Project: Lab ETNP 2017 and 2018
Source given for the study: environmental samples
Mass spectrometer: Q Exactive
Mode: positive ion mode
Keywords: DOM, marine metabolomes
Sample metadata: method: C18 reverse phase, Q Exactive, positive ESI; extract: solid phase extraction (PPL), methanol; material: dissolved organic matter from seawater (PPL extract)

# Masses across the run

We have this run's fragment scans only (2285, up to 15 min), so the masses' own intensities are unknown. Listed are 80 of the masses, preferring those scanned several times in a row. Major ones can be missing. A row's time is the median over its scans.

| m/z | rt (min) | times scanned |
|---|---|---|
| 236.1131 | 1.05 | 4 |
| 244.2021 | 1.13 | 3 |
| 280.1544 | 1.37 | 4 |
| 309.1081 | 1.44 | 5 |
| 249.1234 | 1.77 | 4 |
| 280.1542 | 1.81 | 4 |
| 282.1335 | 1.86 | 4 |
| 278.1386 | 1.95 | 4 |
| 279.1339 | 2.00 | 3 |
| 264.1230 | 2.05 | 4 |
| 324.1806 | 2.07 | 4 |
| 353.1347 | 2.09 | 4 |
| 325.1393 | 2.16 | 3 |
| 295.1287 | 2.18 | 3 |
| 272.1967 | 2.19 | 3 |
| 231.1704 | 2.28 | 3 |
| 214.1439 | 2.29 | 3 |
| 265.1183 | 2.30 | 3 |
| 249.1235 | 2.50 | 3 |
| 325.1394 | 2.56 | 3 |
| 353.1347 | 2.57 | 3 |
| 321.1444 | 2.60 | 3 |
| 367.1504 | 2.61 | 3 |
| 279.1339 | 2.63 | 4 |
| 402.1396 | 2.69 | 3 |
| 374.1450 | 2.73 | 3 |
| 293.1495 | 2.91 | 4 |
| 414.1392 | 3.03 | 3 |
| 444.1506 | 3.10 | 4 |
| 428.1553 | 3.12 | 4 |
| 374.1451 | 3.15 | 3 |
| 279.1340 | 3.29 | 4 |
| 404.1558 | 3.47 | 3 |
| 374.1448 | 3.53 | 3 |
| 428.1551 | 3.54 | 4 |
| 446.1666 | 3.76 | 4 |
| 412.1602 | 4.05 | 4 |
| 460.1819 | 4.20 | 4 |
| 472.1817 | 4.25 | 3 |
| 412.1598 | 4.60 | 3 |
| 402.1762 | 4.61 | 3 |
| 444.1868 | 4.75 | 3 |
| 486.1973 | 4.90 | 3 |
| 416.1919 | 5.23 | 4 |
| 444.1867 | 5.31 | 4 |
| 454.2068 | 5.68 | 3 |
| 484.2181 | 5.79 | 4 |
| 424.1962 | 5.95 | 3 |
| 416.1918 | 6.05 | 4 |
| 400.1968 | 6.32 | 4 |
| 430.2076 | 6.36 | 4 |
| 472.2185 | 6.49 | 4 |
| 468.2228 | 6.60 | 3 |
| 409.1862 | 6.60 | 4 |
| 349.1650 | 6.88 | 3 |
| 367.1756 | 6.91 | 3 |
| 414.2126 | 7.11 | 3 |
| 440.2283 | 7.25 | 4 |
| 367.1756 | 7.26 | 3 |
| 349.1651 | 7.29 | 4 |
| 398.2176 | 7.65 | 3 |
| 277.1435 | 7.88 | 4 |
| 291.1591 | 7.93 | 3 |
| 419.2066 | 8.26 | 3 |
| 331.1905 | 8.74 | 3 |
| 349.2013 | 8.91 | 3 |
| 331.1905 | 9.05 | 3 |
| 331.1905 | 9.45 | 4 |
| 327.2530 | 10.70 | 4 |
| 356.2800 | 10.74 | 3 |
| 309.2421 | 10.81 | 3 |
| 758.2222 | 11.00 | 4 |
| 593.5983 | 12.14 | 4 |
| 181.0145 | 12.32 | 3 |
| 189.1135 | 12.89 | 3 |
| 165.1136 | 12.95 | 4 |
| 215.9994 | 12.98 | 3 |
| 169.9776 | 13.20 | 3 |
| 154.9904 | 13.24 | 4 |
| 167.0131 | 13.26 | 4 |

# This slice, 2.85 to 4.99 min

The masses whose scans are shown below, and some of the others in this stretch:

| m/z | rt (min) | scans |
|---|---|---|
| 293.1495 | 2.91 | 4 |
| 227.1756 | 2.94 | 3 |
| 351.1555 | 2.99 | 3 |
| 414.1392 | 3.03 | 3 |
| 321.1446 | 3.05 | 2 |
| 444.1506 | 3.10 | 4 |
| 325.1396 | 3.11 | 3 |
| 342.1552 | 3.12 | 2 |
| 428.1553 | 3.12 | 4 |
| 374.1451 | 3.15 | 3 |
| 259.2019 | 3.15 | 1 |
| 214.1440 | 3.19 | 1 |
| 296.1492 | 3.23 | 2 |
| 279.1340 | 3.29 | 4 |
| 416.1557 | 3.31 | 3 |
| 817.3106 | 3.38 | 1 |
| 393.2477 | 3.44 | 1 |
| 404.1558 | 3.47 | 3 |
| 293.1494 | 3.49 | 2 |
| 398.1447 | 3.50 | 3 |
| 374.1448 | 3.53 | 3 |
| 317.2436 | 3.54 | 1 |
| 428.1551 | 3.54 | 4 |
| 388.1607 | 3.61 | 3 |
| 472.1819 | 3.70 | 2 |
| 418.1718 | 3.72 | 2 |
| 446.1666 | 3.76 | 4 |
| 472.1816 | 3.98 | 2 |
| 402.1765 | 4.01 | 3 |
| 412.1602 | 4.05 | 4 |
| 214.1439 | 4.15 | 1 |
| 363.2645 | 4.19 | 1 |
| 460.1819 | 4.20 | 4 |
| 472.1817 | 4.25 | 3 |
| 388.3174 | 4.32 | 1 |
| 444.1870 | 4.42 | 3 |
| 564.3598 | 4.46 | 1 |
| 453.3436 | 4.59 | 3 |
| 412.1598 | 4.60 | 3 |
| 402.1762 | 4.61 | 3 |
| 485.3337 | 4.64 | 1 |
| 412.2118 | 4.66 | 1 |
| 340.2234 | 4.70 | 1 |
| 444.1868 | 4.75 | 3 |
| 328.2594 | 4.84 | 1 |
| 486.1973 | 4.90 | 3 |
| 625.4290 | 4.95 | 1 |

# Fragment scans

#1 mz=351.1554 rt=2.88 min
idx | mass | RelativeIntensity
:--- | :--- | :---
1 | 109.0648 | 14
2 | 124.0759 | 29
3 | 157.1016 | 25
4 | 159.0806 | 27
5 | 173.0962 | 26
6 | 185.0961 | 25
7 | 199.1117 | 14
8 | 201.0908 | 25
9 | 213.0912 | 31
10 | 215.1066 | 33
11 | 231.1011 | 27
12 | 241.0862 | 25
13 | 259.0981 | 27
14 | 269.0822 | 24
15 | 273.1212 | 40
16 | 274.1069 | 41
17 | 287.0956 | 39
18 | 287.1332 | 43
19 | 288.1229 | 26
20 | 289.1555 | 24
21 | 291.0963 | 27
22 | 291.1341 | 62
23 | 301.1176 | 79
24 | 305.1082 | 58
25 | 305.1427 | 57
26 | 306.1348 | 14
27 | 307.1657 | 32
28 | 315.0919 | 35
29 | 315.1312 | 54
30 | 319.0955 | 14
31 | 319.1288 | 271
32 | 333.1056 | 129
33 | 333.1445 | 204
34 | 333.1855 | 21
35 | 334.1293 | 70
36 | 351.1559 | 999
Ion formula probably C17H23N2O6+. (p = 0.85).
Fragment ions: 351.1559 = C17H23N2O6+ (precursor) | 334.1293 = C17H20NO6+ (loss of NH3) | 333.1445 = C17H21N2O5+ (loss of H2O) | 319.1288 = C16H19N2O5+ (loss of CH4O) | 307.1657 = C16H23N2O4+ (loss of CO2) | 306.1348 = C16H20NO5+ (loss of CH3NO) | 301.1176 = C16H17N2O4+ | 291.1341 = C15H19N2O4+ (loss of C2H4O2) | 289.1555 = C16H21N2O3+ (loss of CH2O3) | 288.1229 = C16H18NO4+ (loss of CH5NO2) | 274.1069 = C15H16NO4+ (loss of C2H7NO2) | 273.1212 = C12H19NO6+• | 241.0862 = C15H13O3+ | 231.1011 = C14H15O3+ (loss of C3H8N2O3) | 215.1066 = C14H15O2+ (loss of C3H8N2O4) | 213.0912 = C14H13O2+ (loss of C3H10N2O4) | 201.0908 = C13H13O2+ (loss of C4H10N2O4) | 199.1117 = C14H15O+ (loss of C3H8N2O5) | 185.0961 = C13H13O+ (loss of C4H10N2O5) | 173.0962 = C12H13O+ (loss of C5H10N2O5) | 159.0806 = C11H11O+ (loss of C6H12N2O5) | 157.1016 = C12H13+ (loss of C5H10N2O6) | 124.0759 = C7H10NO+ | 109.0648 = C7H9O+

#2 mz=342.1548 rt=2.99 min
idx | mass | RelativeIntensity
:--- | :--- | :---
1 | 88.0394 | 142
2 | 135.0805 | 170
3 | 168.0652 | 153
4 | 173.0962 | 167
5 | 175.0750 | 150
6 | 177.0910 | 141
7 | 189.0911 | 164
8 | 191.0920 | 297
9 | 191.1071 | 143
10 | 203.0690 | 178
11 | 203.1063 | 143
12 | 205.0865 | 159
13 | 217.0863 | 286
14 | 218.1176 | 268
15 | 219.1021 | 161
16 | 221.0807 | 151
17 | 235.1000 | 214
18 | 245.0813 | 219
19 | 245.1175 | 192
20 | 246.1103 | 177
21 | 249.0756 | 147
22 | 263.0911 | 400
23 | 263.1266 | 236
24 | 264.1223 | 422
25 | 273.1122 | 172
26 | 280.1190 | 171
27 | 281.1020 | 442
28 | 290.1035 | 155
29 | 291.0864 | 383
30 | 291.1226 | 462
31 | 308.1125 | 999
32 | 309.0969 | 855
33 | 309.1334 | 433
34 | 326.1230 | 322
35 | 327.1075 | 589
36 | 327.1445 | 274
Ion formula probably C16H24NO7+. (p = 0.69).
Fragment ions: 326.1230 = C15H20NO7+ (loss of CH4) | 308.1125 = C15H18NO6+ | 290.1035 = C15H16NO5+ | 281.1020 = C14H17O6+ (loss of C2H7NO) | 280.1190 = C14H18NO5+ (loss of C2H6O2) | 264.1223 = C14H18NO4+ (loss of C2H6O3) | 263.0911 = C14H15O5+ | 249.0756 = C13H13O5+ | 245.1175 = C15H17O3+ | 245.0813 = C14H13O4+ | 221.0807 = C12H13O4+ (loss of C4H11NO3) | 219.1021 = C13H15O3+ (loss of C3H9NO4) | 218.1176 = C13H16NO2+ (loss of C3H8O5) | 217.0863 = C13H13O3+ | 205.0865 = C12H13O3+ (loss of C4H11NO4) | 203.1063 = C13H15O2+ (loss of C3H9NO5) | 191.1071 = C12H15O2+ (loss of C4H9NO5) | 191.0920 = C8H15O5+ (loss of C8H9NO2) | 189.0911 = C12H13O2+ (loss of C4H11NO5) | 177.0910 = C11H13O2+ (loss of C5H11NO5) | 175.0750 = C11H11O2+ (loss of C5H13NO5) | 173.0962 = C12H13O+ (loss of C4H11NO6) | 168.0652 = C8H10NO3+ (loss of C8H14O4) | 135.0805 = C9H11O+

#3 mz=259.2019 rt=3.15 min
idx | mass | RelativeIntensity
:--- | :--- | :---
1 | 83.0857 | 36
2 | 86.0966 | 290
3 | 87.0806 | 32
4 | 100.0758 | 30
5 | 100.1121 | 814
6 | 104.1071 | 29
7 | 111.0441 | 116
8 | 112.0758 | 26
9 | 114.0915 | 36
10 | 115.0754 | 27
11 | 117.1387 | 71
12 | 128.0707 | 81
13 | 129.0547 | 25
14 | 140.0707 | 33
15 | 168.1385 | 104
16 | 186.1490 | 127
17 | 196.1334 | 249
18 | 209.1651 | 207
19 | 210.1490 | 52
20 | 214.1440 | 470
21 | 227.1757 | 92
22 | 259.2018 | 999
Tentatively 7-(6-aminohexylamino)-7-oxoheptanoic acid, NCCCCCCNC(=O)CCCCCC(=O)O or a related isomer (C13H26N2O3, [M+H]+). (p = 0.51). Class: Fatty Acyls.
Structure candidates for C13H26N2O3 [M+H]+, most likely first: 7-(6-aminohexylamino)-7-oxoheptanoic acid, NCCCCCCNC(=O)CCCCCC(=O)O: 0.22 | something else: 0.78
Fragment ions: 259.2018 = C13H27N2O3+ (precursor) | 227.1757 = C12H23N2O2+ (loss of CH4O) | 214.1440 = C11H20NO3+ (loss of C2H7N) | 210.1490 = C12H20NO2+ | 209.1651 = C12H21N2O+ | 196.1334 = C11H18NO2+ | 186.1490 = C10H20NO2+ (loss of C3H7NO) | 168.1385 = C10H18NO+ (loss of C3H9NO2) | 140.0707 = C7H10NO2+ | 128.0707 = C6H10NO2+ (loss of C7H17NO) | 117.1387 = C6H17N2+ (loss of C7H10O3) | 114.0915 = C6H12NO+ (loss of C7H15NO2) | 111.0441 = C6H7O2+ | 100.1121 = C6H14N+ (loss of C7H13NO3) | 86.0966 = C5H12N+ (loss of C8H15NO3) | 83.0857 = C6H11+ (loss of C7H16N2O3)

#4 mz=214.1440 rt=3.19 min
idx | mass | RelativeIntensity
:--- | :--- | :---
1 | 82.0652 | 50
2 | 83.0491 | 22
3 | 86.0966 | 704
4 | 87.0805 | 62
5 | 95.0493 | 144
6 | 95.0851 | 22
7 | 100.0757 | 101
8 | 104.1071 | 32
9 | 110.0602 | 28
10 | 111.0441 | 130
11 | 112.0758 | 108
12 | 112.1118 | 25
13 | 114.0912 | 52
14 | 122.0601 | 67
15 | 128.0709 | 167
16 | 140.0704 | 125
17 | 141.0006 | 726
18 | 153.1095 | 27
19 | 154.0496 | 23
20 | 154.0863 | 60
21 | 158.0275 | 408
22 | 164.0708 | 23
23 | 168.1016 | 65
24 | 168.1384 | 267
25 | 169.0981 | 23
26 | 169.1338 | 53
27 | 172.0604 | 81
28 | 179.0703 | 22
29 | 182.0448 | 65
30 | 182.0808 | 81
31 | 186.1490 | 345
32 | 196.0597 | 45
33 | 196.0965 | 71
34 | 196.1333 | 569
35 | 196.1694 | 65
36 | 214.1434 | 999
Ion formula C11H20NO3+; adduct and structure open. (p = 1.00).
Fragment ions: 214.1434 = C11H20NO3+ (precursor) | 196.1333 = C11H18NO2+ (loss of H2O) | 186.1490 = C10H20NO2+ (loss of CO) | 168.1384 = C10H18NO+ (loss of CH2O2) | 168.1016 = C9H14NO2+ (loss of C2H6O) | 154.0863 = C8H12NO2+ (loss of C3H8O) | 140.0704 = C7H10NO2+ (loss of C4H10O) | 128.0709 = C6H10NO2+ (loss of C5H10O) | 114.0912 = C6H12NO+ (loss of C5H8O2) | 112.0758 = C6H10NO+ (loss of C5H10O2) | 111.0441 = C6H7O2+ (loss of C5H13NO) | 104.1071 = C5H14NO+ (loss of C6H6O2) | 100.0757 = C5H10NO+ (loss of C6H10O2) | 95.0493 = C6H7O+ (loss of C5H13NO2) | 87.0805 = C5H11O+ (loss of C6H9NO2) | 86.0966 = C5H12N+ (loss of C6H8O3) | 82.0652 = C5H8N+ (loss of C6H12O3)

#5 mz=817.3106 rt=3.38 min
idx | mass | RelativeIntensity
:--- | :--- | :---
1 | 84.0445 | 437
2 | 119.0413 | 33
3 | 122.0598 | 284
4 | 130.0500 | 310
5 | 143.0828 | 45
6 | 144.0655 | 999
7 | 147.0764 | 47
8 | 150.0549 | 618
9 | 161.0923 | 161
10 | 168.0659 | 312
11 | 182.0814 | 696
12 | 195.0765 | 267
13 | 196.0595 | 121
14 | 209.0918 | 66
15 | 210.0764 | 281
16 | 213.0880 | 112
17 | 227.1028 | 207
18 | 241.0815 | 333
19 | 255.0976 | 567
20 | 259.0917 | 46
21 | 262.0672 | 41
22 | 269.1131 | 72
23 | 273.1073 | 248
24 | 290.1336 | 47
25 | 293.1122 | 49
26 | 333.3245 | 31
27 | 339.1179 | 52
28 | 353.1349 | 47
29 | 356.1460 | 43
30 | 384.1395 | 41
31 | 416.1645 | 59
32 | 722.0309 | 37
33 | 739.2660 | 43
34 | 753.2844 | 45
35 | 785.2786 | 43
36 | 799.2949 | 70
Fragments with one fitting formula: 168.0659 C8H10NO3+, 161.0923 C6H13N2O3+, 144.0655 C6H10NO3+, 130.0500 C5H8NO3+, 122.0598 C7H8NO+, 84.0445 C4H6NO+. Possible markers: 84.0445 (glutamate or glutamine fragment).

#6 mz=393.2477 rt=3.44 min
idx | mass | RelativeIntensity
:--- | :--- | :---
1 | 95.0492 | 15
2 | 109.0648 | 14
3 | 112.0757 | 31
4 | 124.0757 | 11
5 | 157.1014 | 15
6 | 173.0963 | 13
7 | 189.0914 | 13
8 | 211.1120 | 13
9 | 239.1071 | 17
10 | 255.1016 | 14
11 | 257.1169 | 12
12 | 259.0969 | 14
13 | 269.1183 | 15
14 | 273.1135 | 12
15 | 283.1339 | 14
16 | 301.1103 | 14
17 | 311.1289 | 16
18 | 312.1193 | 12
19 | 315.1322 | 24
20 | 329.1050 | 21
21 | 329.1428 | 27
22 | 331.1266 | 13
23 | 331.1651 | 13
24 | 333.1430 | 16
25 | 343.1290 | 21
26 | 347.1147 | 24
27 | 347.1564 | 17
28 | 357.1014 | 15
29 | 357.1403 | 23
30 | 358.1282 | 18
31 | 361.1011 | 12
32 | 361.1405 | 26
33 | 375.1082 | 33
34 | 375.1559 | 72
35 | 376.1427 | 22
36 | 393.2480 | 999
Ion formula C18H34N4NaO4+; adduct and structure open. Another ion of the same compound would help confirm this.

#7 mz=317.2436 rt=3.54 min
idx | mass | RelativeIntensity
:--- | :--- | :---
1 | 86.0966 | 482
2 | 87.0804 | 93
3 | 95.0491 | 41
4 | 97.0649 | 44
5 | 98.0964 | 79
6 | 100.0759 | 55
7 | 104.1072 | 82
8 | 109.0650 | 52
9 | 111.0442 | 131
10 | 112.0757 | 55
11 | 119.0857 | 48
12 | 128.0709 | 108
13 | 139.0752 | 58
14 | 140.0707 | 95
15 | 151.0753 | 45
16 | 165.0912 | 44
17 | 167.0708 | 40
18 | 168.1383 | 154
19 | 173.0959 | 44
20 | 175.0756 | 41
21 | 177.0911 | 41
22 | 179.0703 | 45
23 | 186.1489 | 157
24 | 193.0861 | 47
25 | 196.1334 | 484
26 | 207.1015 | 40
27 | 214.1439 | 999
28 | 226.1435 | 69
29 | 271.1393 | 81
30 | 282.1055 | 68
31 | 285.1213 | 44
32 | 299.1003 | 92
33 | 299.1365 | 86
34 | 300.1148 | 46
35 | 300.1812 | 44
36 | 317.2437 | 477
Ion C16H33N2O4+, likely [M+H]+ of C16H32N2O4; structure open. (p = 0.87). Class: Fatty Acyls.
Structure candidates for C16H32N2O4 [M+H]+, most likely first: O=C(CCCCC(=O)NCCCCCO)NCCCCCO (in silico): 0.15 | something else: 0.85
Fragment ions: 317.2437 = C16H33N2O4+ (precursor) | 214.1439 = C11H20NO3+ (loss of C5H13NO) | 186.1489 = C10H20NO2+ (loss of C6H13NO2) | 173.0959 = C12H13O+ | 168.1383 = C10H18NO+ (loss of C6H15NO3) | 167.0708 = C9H11O3+ | 165.0912 = C10H13O2+ | 151.0753 = C9H11O2+ | 140.0707 = C7H10NO2+ | 139.0752 = C8H11O2+ | 128.0709 = C6H10NO2+ (loss of C10H23NO2) | 119.0857 = C9H11+ | 112.0757 = C6H10NO+ | 111.0442 = C6H7O2+ | 109.0650 = C7H9O+ | 104.1072 = C5H14NO+ | 100.0759 = C5H10NO+ | 98.0964 = C6H12N+ | 97.0649 = C6H9O+ | 95.0491 = C6H7O+ | 87.0804 = C5H11O+ | 86.0966 = C5H12N+

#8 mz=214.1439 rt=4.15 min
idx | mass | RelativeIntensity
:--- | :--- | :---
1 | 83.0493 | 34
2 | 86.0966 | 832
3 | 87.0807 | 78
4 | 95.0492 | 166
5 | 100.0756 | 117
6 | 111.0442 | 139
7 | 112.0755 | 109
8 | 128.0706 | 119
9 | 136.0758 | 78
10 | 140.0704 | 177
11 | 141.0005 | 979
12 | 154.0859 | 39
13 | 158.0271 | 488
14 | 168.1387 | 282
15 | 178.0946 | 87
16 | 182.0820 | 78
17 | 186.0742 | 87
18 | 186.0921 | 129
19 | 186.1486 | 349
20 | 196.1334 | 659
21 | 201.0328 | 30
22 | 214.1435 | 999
Ion formula C11H20NO3+; adduct and structure open. (p = 1.00).
Fragment ions: 214.1435 = C11H20NO3+ (precursor) | 196.1334 = C11H18NO2+ (loss of H2O) | 186.1486 = C10H20NO2+ (loss of CO) | 168.1387 = C10H18NO+ (loss of CH2O2) | 140.0704 = C7H10NO2+ (loss of C4H10O) | 136.0758 = C8H10NO+ | 128.0706 = C6H10NO2+ (loss of C5H10O) | 112.0755 = C6H10NO+ (loss of C5H10O2) | 111.0442 = C6H7O2+ (loss of C5H13NO) | 100.0756 = C5H10NO+ (loss of C6H10O2) | 95.0492 = C6H7O+ (loss of C5H13NO2) | 87.0807 = C5H11O+ (loss of C6H9NO2) | 86.0966 = C5H12N+ (loss of C6H8O3)

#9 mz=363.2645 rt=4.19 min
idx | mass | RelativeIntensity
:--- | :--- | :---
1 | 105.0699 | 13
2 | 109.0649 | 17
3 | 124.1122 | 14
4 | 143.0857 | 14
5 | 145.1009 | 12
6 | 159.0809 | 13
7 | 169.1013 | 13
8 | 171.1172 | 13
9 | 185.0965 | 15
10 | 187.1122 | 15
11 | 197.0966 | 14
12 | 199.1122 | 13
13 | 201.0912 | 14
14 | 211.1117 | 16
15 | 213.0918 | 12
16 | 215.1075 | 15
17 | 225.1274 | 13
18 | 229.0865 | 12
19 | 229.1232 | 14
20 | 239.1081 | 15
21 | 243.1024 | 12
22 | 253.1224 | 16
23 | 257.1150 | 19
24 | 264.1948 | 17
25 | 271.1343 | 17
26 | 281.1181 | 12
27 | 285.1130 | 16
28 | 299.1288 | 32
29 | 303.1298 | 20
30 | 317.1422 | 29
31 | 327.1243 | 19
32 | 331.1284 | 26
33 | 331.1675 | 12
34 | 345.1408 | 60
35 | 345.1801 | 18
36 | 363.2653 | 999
Probably not a sample metabolite as such: calcium adduct ion, CaC15H39N4O3+. (p = 0.60)

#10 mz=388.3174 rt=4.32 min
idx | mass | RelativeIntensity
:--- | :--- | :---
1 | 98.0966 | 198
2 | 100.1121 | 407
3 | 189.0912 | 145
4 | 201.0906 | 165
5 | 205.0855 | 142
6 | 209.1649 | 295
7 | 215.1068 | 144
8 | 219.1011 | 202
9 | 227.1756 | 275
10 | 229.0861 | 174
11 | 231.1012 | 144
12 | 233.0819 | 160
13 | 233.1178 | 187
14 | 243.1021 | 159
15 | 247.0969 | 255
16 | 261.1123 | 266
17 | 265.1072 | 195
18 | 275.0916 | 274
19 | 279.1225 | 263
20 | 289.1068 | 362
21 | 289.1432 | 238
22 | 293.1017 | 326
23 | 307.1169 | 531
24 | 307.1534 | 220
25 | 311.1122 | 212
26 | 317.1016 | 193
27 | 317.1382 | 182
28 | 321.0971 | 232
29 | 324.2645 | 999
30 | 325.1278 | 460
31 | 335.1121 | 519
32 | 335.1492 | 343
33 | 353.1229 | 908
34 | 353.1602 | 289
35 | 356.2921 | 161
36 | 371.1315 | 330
Ion formula probably C20H42N3O4+. A better scan would help confirm this. Much of the strong signal is not assigned to this ion.

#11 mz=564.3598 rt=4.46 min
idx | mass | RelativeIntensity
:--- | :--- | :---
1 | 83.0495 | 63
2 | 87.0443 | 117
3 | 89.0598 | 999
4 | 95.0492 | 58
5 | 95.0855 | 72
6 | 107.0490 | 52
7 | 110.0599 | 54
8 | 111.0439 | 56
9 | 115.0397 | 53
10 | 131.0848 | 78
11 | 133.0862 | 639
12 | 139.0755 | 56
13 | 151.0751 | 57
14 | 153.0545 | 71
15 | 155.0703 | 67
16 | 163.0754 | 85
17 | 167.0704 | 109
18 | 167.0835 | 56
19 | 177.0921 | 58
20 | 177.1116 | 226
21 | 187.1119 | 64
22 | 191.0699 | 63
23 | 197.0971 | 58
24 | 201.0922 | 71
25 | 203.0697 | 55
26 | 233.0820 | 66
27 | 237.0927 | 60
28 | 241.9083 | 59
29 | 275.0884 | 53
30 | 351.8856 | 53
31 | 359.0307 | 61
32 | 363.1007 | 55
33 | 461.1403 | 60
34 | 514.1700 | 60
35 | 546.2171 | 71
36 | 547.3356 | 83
[M+NH4]+ of C24H50O13, probably dodecaethylene glycol, OCCOCCOCCOCCOCCOCCOCCOCCOCCOCCOCCOCCO. (p = 0.75).
Structure candidates for C24H50O13 [M+NH4]+, most likely first: dodecaethylene glycol, OCCOCCOCCOCCOCCOCCOCCOCCOCCOCCOCCOCCO: 0.75 | something else: 0.25
Fragment ions: 203.0697 = C12H11O3+ | 197.0971 = C14H13O+ | 191.0699 = C11H11O3+ | 187.1119 = C13H15O+ | 177.1116 = C8H17O4+ (piece *CCOCCOCCOCCO) | 167.0704 = C9H11O3+ | 163.0754 = C10H11O2+ | 155.0703 = C8H11O3+ | 153.0545 = C8H9O3+ | 151.0751 = C9H11O2+ | 139.0755 = C8H11O2+ | 133.0862 = C6H13O3+ (piece *CCOCCOCCO) | 131.0848 = C10H11+ | 115.0397 = C5H7O3+ | 111.0439 = C6H7O2+ | 107.0490 = C7H7O+ | 95.0855 = C7H11+ | 95.0492 = C6H7O+ | 89.0598 = C4H9O2+ (piece *CCOCCO) | 87.0443 = C4H7O2+ | 83.0495 = C5H7O+

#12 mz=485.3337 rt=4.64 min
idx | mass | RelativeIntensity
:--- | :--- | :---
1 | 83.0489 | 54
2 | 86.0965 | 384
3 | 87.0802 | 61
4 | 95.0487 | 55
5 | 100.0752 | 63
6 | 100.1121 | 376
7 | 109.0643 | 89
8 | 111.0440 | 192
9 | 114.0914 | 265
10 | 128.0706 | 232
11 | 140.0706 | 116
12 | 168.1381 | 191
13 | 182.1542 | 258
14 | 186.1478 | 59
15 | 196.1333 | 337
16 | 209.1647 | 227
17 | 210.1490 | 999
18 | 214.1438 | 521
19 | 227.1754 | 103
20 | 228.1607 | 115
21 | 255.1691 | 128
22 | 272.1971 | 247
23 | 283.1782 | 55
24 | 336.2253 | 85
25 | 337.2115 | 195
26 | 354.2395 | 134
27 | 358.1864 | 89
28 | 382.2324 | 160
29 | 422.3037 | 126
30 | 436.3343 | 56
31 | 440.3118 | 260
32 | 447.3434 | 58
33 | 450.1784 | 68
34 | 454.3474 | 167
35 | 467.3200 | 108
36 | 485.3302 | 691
Precursor loses CH3NO to 440.3118. Ranked ion formulas (unconfirmed): C24H45N4O6+ 0.56. If right, neutral C24H44N4O6, [M+H]+. If C24H45N4O6+: assigned product ions: 440.3118 C23H42N3O5+, 382.2324 C19H32N3O5+, 354.2395 C18H32N3O4+, 337.2115 C18H29N2O4+, 272.1971 C13H26N3O3+, 227.1754 C12H23N2O2+, 214.1438 C11H20NO3+, 210.1490 C12H20NO2+, 209.1647 C12H21N2O+, 196.1333 C11H18NO2+, 182.1542 C11H20NO+, 168.1381 C10H18NO+, 140.0706 C7H10NO2+, 128.0706 C6H10NO2+, 114.0914 C6H12NO+, 111.0440 C6H7O2+, 109.0643 C7H9O+, 100.1121 C6H14N+, 100.0752 C5H10NO+, 95.0487 C6H7O+, 87.0802 C5H11O+, 86.0965 C5H12N+, 83.0489 C5H7O+.

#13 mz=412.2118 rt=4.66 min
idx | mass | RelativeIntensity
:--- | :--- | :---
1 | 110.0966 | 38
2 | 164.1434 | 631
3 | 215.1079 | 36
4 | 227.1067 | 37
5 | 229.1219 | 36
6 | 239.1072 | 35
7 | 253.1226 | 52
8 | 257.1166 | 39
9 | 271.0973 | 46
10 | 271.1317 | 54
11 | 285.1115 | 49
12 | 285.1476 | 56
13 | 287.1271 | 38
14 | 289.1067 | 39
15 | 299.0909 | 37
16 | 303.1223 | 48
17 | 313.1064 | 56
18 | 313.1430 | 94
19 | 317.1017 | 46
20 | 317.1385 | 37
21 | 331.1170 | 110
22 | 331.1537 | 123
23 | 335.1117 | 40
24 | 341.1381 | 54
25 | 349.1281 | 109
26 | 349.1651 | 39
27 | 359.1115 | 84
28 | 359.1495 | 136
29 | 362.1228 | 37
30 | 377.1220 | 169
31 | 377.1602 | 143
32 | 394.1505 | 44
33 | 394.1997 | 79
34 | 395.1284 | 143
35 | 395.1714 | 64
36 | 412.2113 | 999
Ion formula probably C24H30NO5+.

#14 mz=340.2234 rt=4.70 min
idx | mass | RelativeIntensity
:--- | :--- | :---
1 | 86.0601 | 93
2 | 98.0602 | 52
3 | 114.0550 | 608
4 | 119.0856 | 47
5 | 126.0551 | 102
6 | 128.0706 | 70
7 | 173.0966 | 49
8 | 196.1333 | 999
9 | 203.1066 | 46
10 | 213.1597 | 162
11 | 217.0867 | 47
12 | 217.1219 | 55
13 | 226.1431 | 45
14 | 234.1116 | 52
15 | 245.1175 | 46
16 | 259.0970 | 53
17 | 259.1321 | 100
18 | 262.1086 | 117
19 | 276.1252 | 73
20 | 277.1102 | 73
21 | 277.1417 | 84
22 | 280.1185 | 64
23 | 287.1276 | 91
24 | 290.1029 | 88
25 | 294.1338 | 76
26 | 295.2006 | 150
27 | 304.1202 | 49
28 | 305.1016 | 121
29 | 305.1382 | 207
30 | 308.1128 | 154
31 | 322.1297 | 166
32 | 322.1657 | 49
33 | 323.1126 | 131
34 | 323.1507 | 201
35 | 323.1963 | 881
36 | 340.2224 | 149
Ion formula probably C17H30N3O4+. (p = 0.85).
Fragment ions: 340.2224 = C17H30N3O4+ (precursor) | 323.1963 = C17H27N2O4+ (loss of NH3) | 295.2006 = C16H27N2O3+ (loss of CH3NO) | 226.1431 = C12H20NO3+ (loss of C5H10N2O) | 217.1219 = C14H17O2+ | 213.1597 = C11H21N2O2+ (loss of C6H9NO2) | 196.1333 = C11H18NO2+ (loss of C6H12N2O2) | 173.0966 = C12H13O+ | 128.0706 = C6H10NO2+ | 126.0551 = C6H8NO2+ | 119.0856 = C9H11+ | 114.0550 = C5H8NO2+ | 98.0602 = C5H8NO+ | 86.0601 = C4H8NO+

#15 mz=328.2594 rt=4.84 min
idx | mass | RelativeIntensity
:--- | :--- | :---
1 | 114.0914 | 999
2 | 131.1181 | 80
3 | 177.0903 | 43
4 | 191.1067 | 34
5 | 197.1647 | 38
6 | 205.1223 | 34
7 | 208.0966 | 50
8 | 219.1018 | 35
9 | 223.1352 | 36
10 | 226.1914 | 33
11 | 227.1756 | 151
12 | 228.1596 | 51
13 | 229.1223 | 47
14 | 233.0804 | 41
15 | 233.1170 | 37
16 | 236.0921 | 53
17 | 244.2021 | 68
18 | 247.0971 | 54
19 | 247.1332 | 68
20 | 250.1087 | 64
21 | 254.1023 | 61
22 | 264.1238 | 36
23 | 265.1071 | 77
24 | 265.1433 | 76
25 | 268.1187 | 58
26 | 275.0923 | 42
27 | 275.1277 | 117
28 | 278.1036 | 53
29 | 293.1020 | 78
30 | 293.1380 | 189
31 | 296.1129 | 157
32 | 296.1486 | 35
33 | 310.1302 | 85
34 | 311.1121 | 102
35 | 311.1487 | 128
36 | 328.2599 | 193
Fragments with one fitting formula: 131.1181 C6H15N2O+, 114.0914 C6H12NO+.

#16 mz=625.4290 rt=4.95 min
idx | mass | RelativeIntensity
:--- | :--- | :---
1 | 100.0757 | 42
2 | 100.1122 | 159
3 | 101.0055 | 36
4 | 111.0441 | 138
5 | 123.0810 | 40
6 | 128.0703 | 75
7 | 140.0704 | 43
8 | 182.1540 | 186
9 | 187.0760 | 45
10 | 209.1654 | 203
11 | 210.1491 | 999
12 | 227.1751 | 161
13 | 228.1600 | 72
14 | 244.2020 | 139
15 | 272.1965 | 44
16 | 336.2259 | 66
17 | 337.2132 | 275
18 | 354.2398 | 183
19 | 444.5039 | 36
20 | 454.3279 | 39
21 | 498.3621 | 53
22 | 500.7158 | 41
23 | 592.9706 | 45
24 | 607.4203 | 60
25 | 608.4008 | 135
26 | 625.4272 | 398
Ion C31H57N6O7+, likely [M+H]+ of C31H56N6O7; structure open. (p = 0.83).
Fragment ions: 625.4272 = C31H57N6O7+ (precursor) | 608.4008 = C31H54N5O7+ (loss of NH3) | 607.4203 = C31H55N6O6+ (loss of H2O) | 354.2398 = C18H32N3O4+ | 272.1965 = C13H26N3O3+ | 244.2020 = C12H26N3O2+ | 228.1600 = C12H22NO3+ | 227.1751 = C12H23N2O2+ | 210.1491 = C12H20NO2+ | 209.1654 = C12H21N2O+ | 187.0760 = C12H11O2+ | 182.1540 = C11H20NO+ | 140.0704 = C7H10NO2+ | 128.0703 = C6H10NO2+ | 123.0810 = C8H11O+ | 111.0441 = C6H7O2+ | 100.1122 = C6H14N+ | 100.0757 = C5H10NO+

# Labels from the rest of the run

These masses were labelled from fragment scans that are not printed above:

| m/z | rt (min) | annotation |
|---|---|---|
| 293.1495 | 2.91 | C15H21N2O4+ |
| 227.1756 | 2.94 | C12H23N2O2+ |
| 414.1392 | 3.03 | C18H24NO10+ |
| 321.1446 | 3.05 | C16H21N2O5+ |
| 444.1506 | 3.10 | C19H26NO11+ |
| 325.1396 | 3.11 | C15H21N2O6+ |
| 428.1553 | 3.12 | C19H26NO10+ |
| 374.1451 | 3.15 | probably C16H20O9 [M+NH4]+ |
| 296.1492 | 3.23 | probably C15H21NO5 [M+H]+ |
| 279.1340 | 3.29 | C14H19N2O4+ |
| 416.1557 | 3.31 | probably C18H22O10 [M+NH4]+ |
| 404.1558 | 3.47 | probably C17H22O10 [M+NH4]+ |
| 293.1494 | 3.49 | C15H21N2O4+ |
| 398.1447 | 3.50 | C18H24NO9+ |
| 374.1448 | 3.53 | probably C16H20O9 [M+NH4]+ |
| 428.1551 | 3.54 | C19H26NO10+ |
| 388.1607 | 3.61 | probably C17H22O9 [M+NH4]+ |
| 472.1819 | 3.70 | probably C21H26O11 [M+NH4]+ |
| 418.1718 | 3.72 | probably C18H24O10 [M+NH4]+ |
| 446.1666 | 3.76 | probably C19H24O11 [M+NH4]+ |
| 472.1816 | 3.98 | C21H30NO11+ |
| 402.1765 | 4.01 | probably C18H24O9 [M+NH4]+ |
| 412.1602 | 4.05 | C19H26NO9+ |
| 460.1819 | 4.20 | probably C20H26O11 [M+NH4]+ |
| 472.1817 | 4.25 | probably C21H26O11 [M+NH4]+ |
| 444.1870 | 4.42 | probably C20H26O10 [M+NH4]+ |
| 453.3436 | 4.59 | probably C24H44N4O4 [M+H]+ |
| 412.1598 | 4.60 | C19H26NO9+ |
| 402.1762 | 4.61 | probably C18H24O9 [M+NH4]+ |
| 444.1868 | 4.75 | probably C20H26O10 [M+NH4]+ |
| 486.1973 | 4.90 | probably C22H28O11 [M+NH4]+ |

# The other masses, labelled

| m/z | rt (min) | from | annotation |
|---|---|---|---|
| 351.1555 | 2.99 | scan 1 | tentatively C17H23N2O6+ |
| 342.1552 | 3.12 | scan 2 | tentatively C16H24NO7+ |
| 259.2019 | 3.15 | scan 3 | tentatively 7-(6-aminohexylamino)-7-oxoheptanoic acid or an isomer, C13H26N2O3 [M+H]+, usually a lab contaminant |
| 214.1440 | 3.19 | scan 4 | C11H20NO3+ |
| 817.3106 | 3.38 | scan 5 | unknown |
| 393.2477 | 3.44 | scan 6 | probably C18H34N4NaO4+ |
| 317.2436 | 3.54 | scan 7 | probably C16H32N2O4 [M+H]+ |
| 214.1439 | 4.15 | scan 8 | C11H20NO3+ |
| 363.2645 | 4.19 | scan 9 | probably a calcium adduct ion |
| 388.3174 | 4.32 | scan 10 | tentatively C20H42N3O4+ (the spectrum may be mixed) |
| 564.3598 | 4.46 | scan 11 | likely dodecaethylene glycol, C24H50O13 [M+NH4]+, usually a lab contaminant |
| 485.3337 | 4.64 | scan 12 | unknown |
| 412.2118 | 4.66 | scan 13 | tentatively C24H30NO5+ |
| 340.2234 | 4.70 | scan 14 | tentatively C17H30N3O4+ |
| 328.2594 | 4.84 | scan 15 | unknown |
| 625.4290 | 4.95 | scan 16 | probably C31H56N6O7 [M+H]+ |